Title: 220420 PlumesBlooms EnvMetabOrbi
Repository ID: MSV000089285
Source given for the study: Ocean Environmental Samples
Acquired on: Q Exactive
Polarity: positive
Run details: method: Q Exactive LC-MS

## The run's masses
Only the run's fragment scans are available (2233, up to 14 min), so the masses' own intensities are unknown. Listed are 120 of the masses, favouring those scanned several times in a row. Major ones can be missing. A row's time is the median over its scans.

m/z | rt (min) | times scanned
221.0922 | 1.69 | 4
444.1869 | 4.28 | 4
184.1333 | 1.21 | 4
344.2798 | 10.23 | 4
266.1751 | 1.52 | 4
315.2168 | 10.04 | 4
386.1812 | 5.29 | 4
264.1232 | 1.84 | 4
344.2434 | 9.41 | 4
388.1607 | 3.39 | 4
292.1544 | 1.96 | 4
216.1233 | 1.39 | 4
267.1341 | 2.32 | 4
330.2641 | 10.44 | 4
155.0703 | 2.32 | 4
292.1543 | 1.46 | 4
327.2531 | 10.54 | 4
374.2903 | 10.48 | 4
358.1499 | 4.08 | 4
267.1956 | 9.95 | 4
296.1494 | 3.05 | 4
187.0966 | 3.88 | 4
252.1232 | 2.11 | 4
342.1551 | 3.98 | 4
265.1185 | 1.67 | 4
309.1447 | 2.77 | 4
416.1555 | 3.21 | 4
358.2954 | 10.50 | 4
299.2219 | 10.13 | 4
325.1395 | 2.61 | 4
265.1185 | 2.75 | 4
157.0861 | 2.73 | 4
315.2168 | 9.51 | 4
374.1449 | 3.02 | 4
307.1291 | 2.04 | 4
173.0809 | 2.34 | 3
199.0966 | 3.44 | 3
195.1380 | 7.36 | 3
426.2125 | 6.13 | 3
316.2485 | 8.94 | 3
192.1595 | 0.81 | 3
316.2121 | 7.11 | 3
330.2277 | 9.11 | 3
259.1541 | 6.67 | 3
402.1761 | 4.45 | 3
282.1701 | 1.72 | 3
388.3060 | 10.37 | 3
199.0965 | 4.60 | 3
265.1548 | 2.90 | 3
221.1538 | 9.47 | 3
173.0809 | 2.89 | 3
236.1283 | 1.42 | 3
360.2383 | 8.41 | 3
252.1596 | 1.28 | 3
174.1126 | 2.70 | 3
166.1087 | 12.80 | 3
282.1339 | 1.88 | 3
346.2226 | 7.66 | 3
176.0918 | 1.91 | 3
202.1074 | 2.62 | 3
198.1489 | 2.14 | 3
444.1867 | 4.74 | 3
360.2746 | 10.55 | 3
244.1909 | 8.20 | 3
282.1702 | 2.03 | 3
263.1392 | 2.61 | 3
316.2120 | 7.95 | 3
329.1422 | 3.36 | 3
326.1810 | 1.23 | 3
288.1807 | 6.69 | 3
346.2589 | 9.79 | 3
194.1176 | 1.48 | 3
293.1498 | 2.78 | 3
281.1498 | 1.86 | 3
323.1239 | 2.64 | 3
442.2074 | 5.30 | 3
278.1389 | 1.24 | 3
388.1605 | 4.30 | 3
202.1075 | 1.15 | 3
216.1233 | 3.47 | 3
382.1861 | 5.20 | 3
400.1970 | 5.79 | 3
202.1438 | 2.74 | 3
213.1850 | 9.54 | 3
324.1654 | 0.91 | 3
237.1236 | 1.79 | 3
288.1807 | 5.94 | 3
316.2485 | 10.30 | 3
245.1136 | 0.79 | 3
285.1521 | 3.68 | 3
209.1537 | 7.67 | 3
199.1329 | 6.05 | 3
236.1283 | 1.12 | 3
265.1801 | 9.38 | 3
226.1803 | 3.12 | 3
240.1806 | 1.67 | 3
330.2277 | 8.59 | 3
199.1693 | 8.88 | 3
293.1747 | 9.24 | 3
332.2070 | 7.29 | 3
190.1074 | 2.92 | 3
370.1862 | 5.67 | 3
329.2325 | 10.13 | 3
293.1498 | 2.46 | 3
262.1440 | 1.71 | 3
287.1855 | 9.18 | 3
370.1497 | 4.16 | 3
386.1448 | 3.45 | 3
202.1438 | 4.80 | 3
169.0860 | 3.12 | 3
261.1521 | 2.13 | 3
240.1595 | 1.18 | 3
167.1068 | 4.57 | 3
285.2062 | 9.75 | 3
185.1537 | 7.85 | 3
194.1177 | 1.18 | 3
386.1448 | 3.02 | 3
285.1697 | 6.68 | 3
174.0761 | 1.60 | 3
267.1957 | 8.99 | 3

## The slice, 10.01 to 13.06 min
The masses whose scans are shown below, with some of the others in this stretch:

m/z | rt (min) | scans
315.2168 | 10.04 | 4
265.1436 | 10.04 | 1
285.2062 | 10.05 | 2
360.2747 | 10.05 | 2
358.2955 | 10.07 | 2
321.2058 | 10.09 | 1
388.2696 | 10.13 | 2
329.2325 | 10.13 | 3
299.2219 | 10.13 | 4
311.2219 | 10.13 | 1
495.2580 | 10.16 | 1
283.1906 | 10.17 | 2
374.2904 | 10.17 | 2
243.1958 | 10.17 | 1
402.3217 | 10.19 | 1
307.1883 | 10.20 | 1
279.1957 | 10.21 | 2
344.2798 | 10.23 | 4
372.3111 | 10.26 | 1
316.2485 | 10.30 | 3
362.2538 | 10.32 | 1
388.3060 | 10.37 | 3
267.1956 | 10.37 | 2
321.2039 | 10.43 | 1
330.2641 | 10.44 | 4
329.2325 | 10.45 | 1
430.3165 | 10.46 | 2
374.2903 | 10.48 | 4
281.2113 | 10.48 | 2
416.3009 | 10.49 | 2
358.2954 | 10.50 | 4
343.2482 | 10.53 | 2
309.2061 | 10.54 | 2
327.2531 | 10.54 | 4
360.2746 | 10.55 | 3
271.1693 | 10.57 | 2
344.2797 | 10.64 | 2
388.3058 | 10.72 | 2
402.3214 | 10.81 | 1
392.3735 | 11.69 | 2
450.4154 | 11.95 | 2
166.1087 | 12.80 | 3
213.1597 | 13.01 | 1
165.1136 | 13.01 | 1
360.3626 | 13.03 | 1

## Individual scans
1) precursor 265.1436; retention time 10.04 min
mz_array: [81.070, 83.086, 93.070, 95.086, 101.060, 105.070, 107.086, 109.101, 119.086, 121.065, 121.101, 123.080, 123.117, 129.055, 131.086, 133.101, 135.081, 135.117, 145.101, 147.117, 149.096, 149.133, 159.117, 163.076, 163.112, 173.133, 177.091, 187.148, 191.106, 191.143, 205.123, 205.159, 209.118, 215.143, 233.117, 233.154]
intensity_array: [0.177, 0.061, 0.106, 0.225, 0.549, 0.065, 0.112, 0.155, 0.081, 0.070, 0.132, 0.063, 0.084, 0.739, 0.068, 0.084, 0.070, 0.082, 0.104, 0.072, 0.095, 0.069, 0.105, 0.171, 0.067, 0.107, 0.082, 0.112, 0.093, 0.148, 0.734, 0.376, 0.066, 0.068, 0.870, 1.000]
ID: Ion C15H21O4+, likely [M+H]+ of C15H20O4; structure open. Confidence 0.99.
Peaks:
- 233.117 C14H17O3+ (CH4O lost)
- 209.118 C12H17O3+ (C3H4O lost)
- 205.123 C13H17O2+ (C2H4O2 lost)
- 191.143 C13H19O+ (C2H2O3 lost)
- 191.106 C12H15O2+ (C3H6O2 lost)
- 187.148 C14H19+ (CH2O4 lost)
- 177.091 C11H13O2+ (C4H8O2 lost)
- 173.133 C13H17+ (C2H4O4 lost)
- 163.112 C11H15O+
- 163.076 C10H11O2+
- 159.117 C12H15+
- 149.133 C11H17+
- 149.096 C10H13O+
- 147.117 C11H15+
- 145.101 C11H13+
- 135.117 C10H15+
- 135.081 C9H11O+
- 133.101 C10H13+
- 131.086 C10H11+
- 129.055 C6H9O3+
- 123.117 C9H15+
- 123.080 C8H11O+
- 121.101 C9H13+
- 121.065 C8H9O+
- 119.086 C9H11+
- 109.101 C8H13+
- 107.086 C8H11+
- 105.070 C8H9+
- 101.060 C5H9O2+
- 95.086 C7H11+
- 93.070 C7H9+
- 83.086 C6H11+
- 81.070 C6H9+

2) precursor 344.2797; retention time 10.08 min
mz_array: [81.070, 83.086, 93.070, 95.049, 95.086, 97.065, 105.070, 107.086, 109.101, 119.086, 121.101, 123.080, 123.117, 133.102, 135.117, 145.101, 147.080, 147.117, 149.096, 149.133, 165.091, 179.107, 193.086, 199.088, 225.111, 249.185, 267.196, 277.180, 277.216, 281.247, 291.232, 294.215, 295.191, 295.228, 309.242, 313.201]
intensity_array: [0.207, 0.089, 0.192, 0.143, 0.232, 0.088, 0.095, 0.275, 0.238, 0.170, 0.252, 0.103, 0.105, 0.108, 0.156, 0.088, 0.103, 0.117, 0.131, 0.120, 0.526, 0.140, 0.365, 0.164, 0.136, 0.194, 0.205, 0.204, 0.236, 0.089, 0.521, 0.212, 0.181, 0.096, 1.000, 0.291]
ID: Ion C19H38NO4+, likely [M+NH4]+ of C19H34O4; structure open. Confidence 0.96.
Peaks:
- 309.242 C19H33O3+ (H2O + NH3 lost)
- 295.228 C18H31O3+
- 291.232 C19H31O2+ (2 H2O + NH3 lost)
- 281.247 C18H33O2+ (CH5NO2 lost)
- 277.216 C18H29O2+
- 267.196 C16H27O3+
- 249.185 C16H25O2+
- 179.107 C11H15O2+
- 165.091 C10H13O2+
- 149.133 C11H17+
- 149.096 C10H13O+
- 147.117 C11H15+
- 147.080 C10H11O+
- 145.101 C11H13+
- 135.117 C10H15+
- 133.102 C10H13+
- 123.117 C9H15+
- 123.080 C8H11O+
- 121.101 C9H13+
- 119.086 C9H11+
- 109.101 C8H13+
- 107.086 C8H11+
- 105.070 C8H9+
- 97.065 C6H9O+
- 95.086 C7H11+
- 95.049 C6H7O+
- 93.070 C7H9+
- 83.086 C6H11+
- 81.070 C6H9+

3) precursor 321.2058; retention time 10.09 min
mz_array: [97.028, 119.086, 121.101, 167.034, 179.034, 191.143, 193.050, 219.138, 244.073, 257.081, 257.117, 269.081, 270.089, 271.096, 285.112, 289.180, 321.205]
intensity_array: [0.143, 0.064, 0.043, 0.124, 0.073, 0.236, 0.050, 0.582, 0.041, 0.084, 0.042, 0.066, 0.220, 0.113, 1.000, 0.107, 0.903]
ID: Composition C19H29O4+; not identified further.

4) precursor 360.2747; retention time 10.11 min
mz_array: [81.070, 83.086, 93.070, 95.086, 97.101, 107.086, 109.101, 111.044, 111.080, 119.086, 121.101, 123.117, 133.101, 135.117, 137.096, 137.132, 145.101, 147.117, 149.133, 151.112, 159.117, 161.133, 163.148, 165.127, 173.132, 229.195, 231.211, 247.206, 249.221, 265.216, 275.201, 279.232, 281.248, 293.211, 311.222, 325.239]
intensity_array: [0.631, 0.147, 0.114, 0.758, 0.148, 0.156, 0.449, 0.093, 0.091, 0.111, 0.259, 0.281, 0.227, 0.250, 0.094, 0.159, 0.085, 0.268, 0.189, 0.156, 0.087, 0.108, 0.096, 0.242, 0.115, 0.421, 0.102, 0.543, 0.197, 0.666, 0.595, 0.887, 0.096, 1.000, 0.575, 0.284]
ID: Ion C19H38NO5+, likely [M+NH4]+ of C19H34O5; structure open. Confidence 0.99.
Peaks:
- 311.222 C18H31O4+
- 293.211 C18H29O3+
- 281.248 C18H33O2+ (CH5NO3 lost)
- 279.232 C18H31O2+
- 275.201 C18H27O2+
- 265.216 C17H29O2+
- 249.221 C17H29O+
- 247.206 C17H27O+
- 231.211 C17H27+
- 229.195 C17H25+
- 173.132 C13H17+
- 165.127 C11H17O+
- 163.148 C12H19+
- 161.133 C12H17+
- 159.117 C12H15+
- 151.112 C10H15O+
- 149.133 C11H17+
- 147.117 C11H15+
- 145.101 C11H13+
- 137.132 C10H17+
- 137.096 C9H13O+
- 135.117 C10H15+
- 133.101 C10H13+
- 123.117 C9H15+
- 121.101 C9H13+
- 119.086 C9H11+
- 111.080 C7H11O+
- 111.044 C6H7O2+
- 109.101 C8H13+
- 107.086 C8H11+
- 97.101 C7H13+
- 95.086 C7H11+
- 93.070 C7H9+
- 83.086 C6H11+
- 81.070 C6H9+

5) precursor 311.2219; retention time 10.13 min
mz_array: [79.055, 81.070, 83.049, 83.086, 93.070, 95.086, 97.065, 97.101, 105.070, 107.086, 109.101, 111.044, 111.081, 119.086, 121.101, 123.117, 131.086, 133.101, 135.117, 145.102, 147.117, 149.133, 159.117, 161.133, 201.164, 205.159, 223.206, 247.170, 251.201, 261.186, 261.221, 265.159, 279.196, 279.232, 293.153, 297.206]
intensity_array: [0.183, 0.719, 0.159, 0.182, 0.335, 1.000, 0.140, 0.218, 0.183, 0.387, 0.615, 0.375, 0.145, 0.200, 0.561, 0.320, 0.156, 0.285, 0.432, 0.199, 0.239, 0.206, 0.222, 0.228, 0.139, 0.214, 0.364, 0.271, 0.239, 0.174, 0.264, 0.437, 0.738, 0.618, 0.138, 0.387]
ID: Composition C18H31O4+; not identified further. Confidence 1.00.
Peaks:
- 297.206 C17H29O4+ (CH2 lost)
- 279.196 C17H27O3+ (CH4O lost)
- 261.186 C17H25O2+
- 251.201 C16H27O2+ (C2H4O2 lost)
- 247.170 C16H23O2+
- 223.206 C15H27O+ (C3H4O3 lost)
- 205.159 C14H21O+
- 201.164 C15H21+
- 161.133 C12H17+
- 159.117 C12H15+
- 149.133 C11H17+
- 147.117 C11H15+
- 145.102 C11H13+
- 135.117 C10H15+
- 133.101 C10H13+
- 131.086 C10H11+
- 123.117 C9H15+
- 121.101 C9H13+
- 119.086 C9H11+
- 111.081 C7H11O+
- 111.044 C6H7O2+
- 109.101 C8H13+
- 107.086 C8H11+
- 105.070 C8H9+
- 97.101 C7H13+
- 97.065 C6H9O+
- 95.086 C7H11+
- 93.070 C7H9+
- 83.086 C6H11+
- 83.049 C5H7O+
- 81.070 C6H9+
- 79.055 C6H7+

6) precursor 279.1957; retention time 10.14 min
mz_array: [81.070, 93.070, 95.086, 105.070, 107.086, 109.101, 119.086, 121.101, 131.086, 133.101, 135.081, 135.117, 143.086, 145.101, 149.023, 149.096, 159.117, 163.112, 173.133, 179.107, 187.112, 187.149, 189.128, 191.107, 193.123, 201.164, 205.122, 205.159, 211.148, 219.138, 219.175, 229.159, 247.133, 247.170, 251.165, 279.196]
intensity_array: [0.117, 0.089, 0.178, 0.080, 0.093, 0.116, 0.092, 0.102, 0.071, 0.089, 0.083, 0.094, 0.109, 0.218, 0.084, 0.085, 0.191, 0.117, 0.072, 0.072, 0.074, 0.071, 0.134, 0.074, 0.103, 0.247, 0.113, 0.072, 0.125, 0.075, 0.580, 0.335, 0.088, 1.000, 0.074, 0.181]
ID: Composition C17H27O3+; not identified further. Confidence 1.00.
Peaks:
- 279.196 C17H27O3+ (precursor)
- 251.165 C15H23O3+ (C2H4 lost)
- 247.170 C16H23O2+ (CH4O lost)
- 229.159 C16H21O+
- 219.175 C15H23O+ (C2H4O2 lost)
- 219.138 C14H19O2+ (C3H8O lost)
- 211.148 C16H19+
- 205.159 C14H21O+ (C3H6O2 lost)
- 205.122 C13H17O2+ (C4H10O lost)
- 201.164 C15H21+ (C2H6O3 lost)
- 193.123 C12H17O2+ (C5H10O lost)
- 191.107 C12H15O2+ (C5H12O lost)
- 189.128 C13H17O+ (C4H10O2 lost)
- 187.149 C14H19+ (C3H8O3 lost)
- 179.107 C11H15O2+
- 173.133 C13H17+
- 163.112 C11H15O+
- 159.117 C12H15+
- 149.096 C10H13O+
- 145.101 C11H13+
- 143.086 C11H11+
- 135.117 C10H15+
- 135.081 C9H11O+
- 133.101 C10H13+
- 131.086 C10H11+
- 121.101 C9H13+
- 119.086 C9H11+
- 109.101 C8H13+
- 107.086 C8H11+
- 105.070 C8H9+
- 95.086 C7H11+
- 93.070 C7H9+
- 81.070 C6H9+

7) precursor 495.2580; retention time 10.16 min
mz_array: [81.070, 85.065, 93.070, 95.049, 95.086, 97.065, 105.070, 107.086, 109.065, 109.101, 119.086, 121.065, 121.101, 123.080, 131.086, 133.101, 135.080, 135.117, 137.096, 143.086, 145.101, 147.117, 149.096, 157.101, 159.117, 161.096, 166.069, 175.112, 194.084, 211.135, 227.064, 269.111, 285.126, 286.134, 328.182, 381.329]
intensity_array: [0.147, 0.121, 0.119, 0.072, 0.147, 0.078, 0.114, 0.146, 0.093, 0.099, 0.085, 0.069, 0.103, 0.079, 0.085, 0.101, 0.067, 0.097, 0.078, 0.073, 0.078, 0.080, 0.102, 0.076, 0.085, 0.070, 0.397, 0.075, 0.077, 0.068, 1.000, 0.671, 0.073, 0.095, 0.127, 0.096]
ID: Best ion formula, uncertain: C31H35N4S+. Confidence 0.75.
Peaks:
- 328.182 C22H22N3+
- 286.134 C19H16N3+
- 269.111 C16H17N2S+
- 227.064 C13H11N2S+
- 166.069 C9H12NS+
- 159.117 C12H15+
- 157.101 C12H13+
- 147.117 C11H15+
- 145.101 C11H13+
- 143.086 C11H11+
- 135.117 C10H15+
- 133.101 C10H13+
- 131.086 C10H11+
- 121.101 C9H13+
- 119.086 C9H11+
- 109.101 C8H13+
- 107.086 C8H11+
- 105.070 C8H9+
- 95.086 C7H11+
- 93.070 C7H9+
- 81.070 C6H9+

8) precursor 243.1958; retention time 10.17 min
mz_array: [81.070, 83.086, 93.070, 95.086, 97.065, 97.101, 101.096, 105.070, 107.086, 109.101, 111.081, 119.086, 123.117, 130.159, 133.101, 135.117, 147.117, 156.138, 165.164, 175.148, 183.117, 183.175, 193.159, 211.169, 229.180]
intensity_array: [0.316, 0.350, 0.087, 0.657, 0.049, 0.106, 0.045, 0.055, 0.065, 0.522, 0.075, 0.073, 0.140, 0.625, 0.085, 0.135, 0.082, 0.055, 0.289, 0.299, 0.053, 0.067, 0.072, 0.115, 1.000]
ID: Ion C14H27O3+, likely [M+H]+ of C14H26O3; structure open. Confidence 0.96.
Candidates for C14H26O3 [M+H]+, with the chance of each:
- methyl 11-oxotridecanoate, CCC(=O)CCCCCCCCCC(=O)OC 13%
- other 87%
Peaks:
- 229.180 C13H25O3+ (CH2 lost)
- 211.169 C13H23O2+ (CH4O lost)
- 193.159 C13H21O+
- 183.175 C12H23O+ (C2H4O2 lost)
- 175.148 C13H19+
- 165.164 C12H21+ (C2H6O3 lost)
- 147.117 C11H15+
- 133.101 C10H13+
- 123.117 C9H15+
- 119.086 C9H11+
- 111.081 C7H11O+
- 109.101 C8H13+
- 107.086 C8H11+
- 105.070 C8H9+
- 101.096 C6H13O+
- 97.101 C7H13+
- 97.065 C6H9O+
- 95.086 C7H11+
- 93.070 C7H9+
- 83.086 C6H11+
- 81.070 C6H9+

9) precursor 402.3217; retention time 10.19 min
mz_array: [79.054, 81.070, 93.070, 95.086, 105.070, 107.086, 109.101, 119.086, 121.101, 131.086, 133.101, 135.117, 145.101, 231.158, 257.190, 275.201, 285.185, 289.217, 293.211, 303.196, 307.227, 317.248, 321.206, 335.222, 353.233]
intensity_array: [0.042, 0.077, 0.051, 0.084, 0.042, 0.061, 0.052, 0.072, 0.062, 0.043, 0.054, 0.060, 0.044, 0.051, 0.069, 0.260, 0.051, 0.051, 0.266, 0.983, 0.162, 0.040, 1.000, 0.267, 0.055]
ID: Best ion formula, uncertain: C22H44NO5+. Another ion of the same compound would help confirm this. Some main peaks are unassigned, so the spectrum may be mixed.

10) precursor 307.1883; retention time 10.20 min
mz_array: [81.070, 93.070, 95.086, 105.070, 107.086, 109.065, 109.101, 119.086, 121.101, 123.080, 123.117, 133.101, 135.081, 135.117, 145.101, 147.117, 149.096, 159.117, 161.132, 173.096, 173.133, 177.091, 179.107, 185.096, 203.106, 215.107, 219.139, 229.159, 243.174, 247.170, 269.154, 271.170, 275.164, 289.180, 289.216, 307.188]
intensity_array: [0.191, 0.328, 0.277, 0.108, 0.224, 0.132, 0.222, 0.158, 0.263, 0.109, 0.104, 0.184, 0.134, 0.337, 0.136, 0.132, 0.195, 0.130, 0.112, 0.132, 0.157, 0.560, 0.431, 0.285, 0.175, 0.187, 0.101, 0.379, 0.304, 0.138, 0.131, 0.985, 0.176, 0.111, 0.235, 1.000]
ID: Low-mass fragments fit 161.132 C12H17+, 135.117 C10H15+, 123.117 C9H15+, 123.080 C8H11O+, 121.101 C9H13+, 109.101 C8H13+, 109.065 C7H9O+, 107.086 C8H11+, 105.070 C8H9+, 95.086 C7H11+, 93.070 C7H9+, 81.070 C6H9+.

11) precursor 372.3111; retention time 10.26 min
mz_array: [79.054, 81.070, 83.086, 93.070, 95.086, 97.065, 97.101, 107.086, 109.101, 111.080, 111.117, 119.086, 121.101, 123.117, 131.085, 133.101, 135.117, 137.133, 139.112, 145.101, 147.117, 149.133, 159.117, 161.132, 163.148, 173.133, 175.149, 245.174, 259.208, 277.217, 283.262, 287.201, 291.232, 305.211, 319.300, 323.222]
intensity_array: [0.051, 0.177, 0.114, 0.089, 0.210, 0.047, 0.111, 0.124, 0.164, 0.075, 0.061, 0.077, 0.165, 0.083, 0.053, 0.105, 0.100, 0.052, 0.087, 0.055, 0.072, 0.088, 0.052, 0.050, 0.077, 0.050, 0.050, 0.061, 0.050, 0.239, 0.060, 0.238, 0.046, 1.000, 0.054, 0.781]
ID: Ion C21H42NO4+, likely [M+NH4]+ of C21H38O4; structure open. Some main peaks are unassigned, so the spectrum may be mixed.

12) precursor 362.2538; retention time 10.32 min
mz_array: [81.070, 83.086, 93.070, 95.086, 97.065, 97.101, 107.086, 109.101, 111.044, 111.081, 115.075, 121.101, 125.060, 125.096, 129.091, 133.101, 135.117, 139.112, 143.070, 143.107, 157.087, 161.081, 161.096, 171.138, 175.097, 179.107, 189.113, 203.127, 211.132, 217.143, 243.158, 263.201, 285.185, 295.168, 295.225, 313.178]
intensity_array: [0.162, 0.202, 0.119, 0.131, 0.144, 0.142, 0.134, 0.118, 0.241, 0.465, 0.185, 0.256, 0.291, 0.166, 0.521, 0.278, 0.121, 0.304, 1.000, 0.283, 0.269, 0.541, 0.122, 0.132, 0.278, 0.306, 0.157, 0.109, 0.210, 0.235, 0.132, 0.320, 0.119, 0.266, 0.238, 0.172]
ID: Ion C18H36NO6+, likely [M+NH4]+ of C18H32O6; structure open. Confidence 0.85.
Peaks:
- 263.201 C17H27O2+
- 217.143 C11H21O4+
- 189.113 C9H17O4+
- 179.107 C11H15O2+
- 175.097 C8H15O4+
- 171.138 C10H19O2+
- 161.096 C11H13O+
- 161.081 C7H13O4+
- 157.087 C8H13O3+
- 143.107 C8H15O2+
- 143.070 C7H11O3+
- 139.112 C9H15O+
- 135.117 C10H15+
- 133.101 C10H13+
- 129.091 C7H13O2+
- 125.096 C8H13O+
- 125.060 C7H9O2+
- 121.101 C9H13+
- 115.075 C6H11O2+
- 111.081 C7H11O+
- 111.044 C6H7O2+
- 109.101 C8H13+
- 107.086 C8H11+
- 97.101 C7H13+
- 97.065 C6H9O+
- 95.086 C7H11+
- 93.070 C7H9+
- 83.086 C6H11+
- 81.070 C6H9+

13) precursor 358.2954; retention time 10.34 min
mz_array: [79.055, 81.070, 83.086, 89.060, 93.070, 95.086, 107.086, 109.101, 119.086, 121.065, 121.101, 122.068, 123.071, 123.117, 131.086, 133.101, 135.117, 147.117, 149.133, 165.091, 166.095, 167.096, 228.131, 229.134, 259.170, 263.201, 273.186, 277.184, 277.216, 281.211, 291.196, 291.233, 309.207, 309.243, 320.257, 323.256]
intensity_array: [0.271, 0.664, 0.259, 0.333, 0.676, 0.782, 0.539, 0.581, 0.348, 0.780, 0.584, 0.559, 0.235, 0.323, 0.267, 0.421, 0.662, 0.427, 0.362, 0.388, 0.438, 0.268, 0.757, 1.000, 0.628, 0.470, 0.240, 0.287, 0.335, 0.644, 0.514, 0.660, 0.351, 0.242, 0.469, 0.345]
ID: Ion C20H40NO4+, likely [M+NH4]+ of C20H36O4; structure open. A better scan would help confirm this. Confidence 0.91.
Peaks:
- 309.243 C19H33O3+
- 291.233 C19H31O2+
- 281.211 C17H29O3+
- 277.216 C18H29O2+
- 263.201 C17H27O2+
- 165.091 C10H13O2+
- 149.133 C11H17+
- 147.117 C11H15+
- 135.117 C10H15+
- 133.101 C10H13+
- 131.086 C10H11+
- 123.117 C9H15+
- 121.101 C9H13+
- 121.065 C8H9O+
- 119.086 C9H11+
- 109.101 C8H13+
- 107.086 C8H11+
- 95.086 C7H11+
- 93.070 C7H9+
- 83.086 C6H11+
- 81.070 C6H9+
- 79.055 C6H7+

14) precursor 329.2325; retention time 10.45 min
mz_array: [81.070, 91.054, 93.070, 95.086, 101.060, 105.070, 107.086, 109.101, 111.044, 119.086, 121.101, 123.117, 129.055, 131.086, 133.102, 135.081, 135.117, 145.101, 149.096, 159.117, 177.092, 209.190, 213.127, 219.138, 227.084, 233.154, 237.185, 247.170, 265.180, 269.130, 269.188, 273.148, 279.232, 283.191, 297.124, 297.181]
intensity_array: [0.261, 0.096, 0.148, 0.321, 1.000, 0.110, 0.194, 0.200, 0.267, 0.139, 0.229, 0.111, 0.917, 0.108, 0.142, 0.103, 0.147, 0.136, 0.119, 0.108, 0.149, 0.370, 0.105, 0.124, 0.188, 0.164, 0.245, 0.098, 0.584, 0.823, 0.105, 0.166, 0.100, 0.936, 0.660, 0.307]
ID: Ion C18H33O5+, likely [M+H]+ of C18H32O5; structure open. Confidence 0.83.
Peaks:
- 283.191 C16H27O4+ (C2H6O lost)
- 265.180 C16H25O3+
- 247.170 C16H23O2+
- 237.185 C15H25O2+ (C3H8O3 lost)
- 233.154 C15H21O2+
- 213.127 C15H17O+
- 209.190 C14H25O+
- 177.092 C11H13O2+
- 159.117 C12H15+
- 149.096 C10H13O+
- 145.101 C11H13+
- 135.117 C10H15+
- 135.081 C9H11O+
- 133.102 C10H13+
- 131.086 C10H11+
- 129.055 C6H9O3+
- 123.117 C9H15+
- 121.101 C9H13+
- 119.086 C9H11+
- 111.044 C6H7O2+
- 109.101 C8H13+
- 107.086 C8H11+
- 105.070 C8H9+
- 101.060 C5H9O2+
- 95.086 C7H11+
- 93.070 C7H9+
- 91.054 C7H7+
- 81.070 C6H9+

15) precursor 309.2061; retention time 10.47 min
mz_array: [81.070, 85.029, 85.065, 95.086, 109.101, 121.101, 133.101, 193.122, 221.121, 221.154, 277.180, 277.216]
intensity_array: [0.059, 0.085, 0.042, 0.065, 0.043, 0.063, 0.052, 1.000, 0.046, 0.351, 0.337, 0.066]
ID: Ion C18H29O4+, likely [M+H]+ of C18H28O4; structure open. Confidence 0.81.
Peaks:
- 277.180 C17H25O3+ (CH4O lost)
- 221.154 C14H21O2+ (C4H8O2 lost)
- 193.122 C12H17O2+
- 133.101 C10H13+
- 121.101 C9H13+
- 109.101 C8H13+
- 95.086 C7H11+
- 85.065 C5H9O+
- 85.029 C4H5O2+
- 81.070 C6H9+

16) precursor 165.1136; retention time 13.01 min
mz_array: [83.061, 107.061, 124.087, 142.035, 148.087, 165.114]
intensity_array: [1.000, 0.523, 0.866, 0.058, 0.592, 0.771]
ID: Composition C8H13N4+; not identified further. Confidence 1.00.
Peaks:
- 165.114 C8H13N4+ (precursor)
- 148.087 C8H10N3+ (NH3 lost)
- 124.087 C6H10N3+ (C2H3N lost)
- 107.061 C6H7N2+ (C2H6N2 lost)
- 83.061 C4H7N2+ (C4H6N2 lost)

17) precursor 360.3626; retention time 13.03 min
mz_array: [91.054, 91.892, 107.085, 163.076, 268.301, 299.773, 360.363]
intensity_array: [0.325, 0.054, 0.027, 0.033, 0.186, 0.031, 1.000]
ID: Cetalkonium, CCCCCCCCCCCCCCCC[N+](C)(C)Cc1ccccc1 or a close isomer (C25H46N, [M]+). Confidence 0.91. Likely class: Benzene and substituted derivatives.
Candidates for C25H46N [M]+, with the chance of each:
- Cetalkonium, CCCCCCCCCCCCCCCC[N+](C)(C)Cc1ccccc1 46%
- other 54%
Peaks:
- 360.363 C25H46N+ (precursor)
- 268.301 C18H38N+ (C7H8 lost)
- 107.085 C8H11+
- 91.054 C7H7+

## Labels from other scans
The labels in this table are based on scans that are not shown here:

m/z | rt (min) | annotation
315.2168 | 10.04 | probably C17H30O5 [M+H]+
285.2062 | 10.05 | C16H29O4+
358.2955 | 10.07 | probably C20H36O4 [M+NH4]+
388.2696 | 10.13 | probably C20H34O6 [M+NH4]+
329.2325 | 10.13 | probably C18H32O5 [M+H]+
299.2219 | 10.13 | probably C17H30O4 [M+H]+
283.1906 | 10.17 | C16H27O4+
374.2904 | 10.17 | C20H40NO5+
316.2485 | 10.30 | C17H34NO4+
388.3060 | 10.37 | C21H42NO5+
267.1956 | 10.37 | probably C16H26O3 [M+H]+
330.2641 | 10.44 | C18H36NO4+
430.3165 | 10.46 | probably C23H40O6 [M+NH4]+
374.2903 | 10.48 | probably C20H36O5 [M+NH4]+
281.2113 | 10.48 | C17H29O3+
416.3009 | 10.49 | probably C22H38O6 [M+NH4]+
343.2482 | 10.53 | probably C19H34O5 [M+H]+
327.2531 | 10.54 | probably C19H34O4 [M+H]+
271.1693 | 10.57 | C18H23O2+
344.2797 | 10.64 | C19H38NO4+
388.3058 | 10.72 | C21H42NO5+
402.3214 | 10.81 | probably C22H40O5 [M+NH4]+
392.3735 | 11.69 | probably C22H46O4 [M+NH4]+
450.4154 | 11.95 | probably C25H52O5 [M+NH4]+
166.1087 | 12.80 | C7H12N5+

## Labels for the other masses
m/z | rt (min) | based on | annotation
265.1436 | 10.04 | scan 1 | probably C15H20O4 [M+H]+
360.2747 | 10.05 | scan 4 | probably C19H34O5 [M+NH4]+
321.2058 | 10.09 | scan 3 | probably C19H29O4+
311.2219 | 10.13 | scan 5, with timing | probably [M+H-H2O]+ of the molecule that gives 329.2325 (C18H32O5)
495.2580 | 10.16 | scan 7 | tentatively C31H35N4S+
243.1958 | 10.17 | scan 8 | probably C14H26O3 [M+H]+
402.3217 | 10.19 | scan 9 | tentatively C22H44NO5+ (the spectrum may be mixed)
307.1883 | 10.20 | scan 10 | unlabelled
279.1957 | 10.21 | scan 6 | C17H27O3+
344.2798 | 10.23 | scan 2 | probably C19H34O4 [M+NH4]+
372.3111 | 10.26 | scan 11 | probably C21H38O4 [M+NH4]+ (the spectrum may be mixed)
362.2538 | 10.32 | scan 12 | probably C18H32O6 [M+NH4]+
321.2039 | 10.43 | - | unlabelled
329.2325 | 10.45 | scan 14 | probably C18H32O5 [M+H]+
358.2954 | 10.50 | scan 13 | probably C20H36O4 [M+NH4]+
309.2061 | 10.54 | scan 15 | probably C18H28O4 [M+H]+
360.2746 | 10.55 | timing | probably [M+NH4]+ of the molecule that gives 343.2482 (C19H34O5)
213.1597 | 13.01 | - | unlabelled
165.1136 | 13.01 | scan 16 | C8H13N4+
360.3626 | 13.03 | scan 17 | Cetalkonium or an isomer, C25H46N [M]+, usually a lab contaminant

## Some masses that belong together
- At 10.13 min, 2 masses probably come from one molecule, C18H32O5: 329.2325 [M+H]+ and 311.2219 [M+H-H2O]+.
- At 10.53 min, 2 masses probably come from one molecule, C19H34O5: 343.2482 [M+H]+ and 360.2746 [M+NH4]+.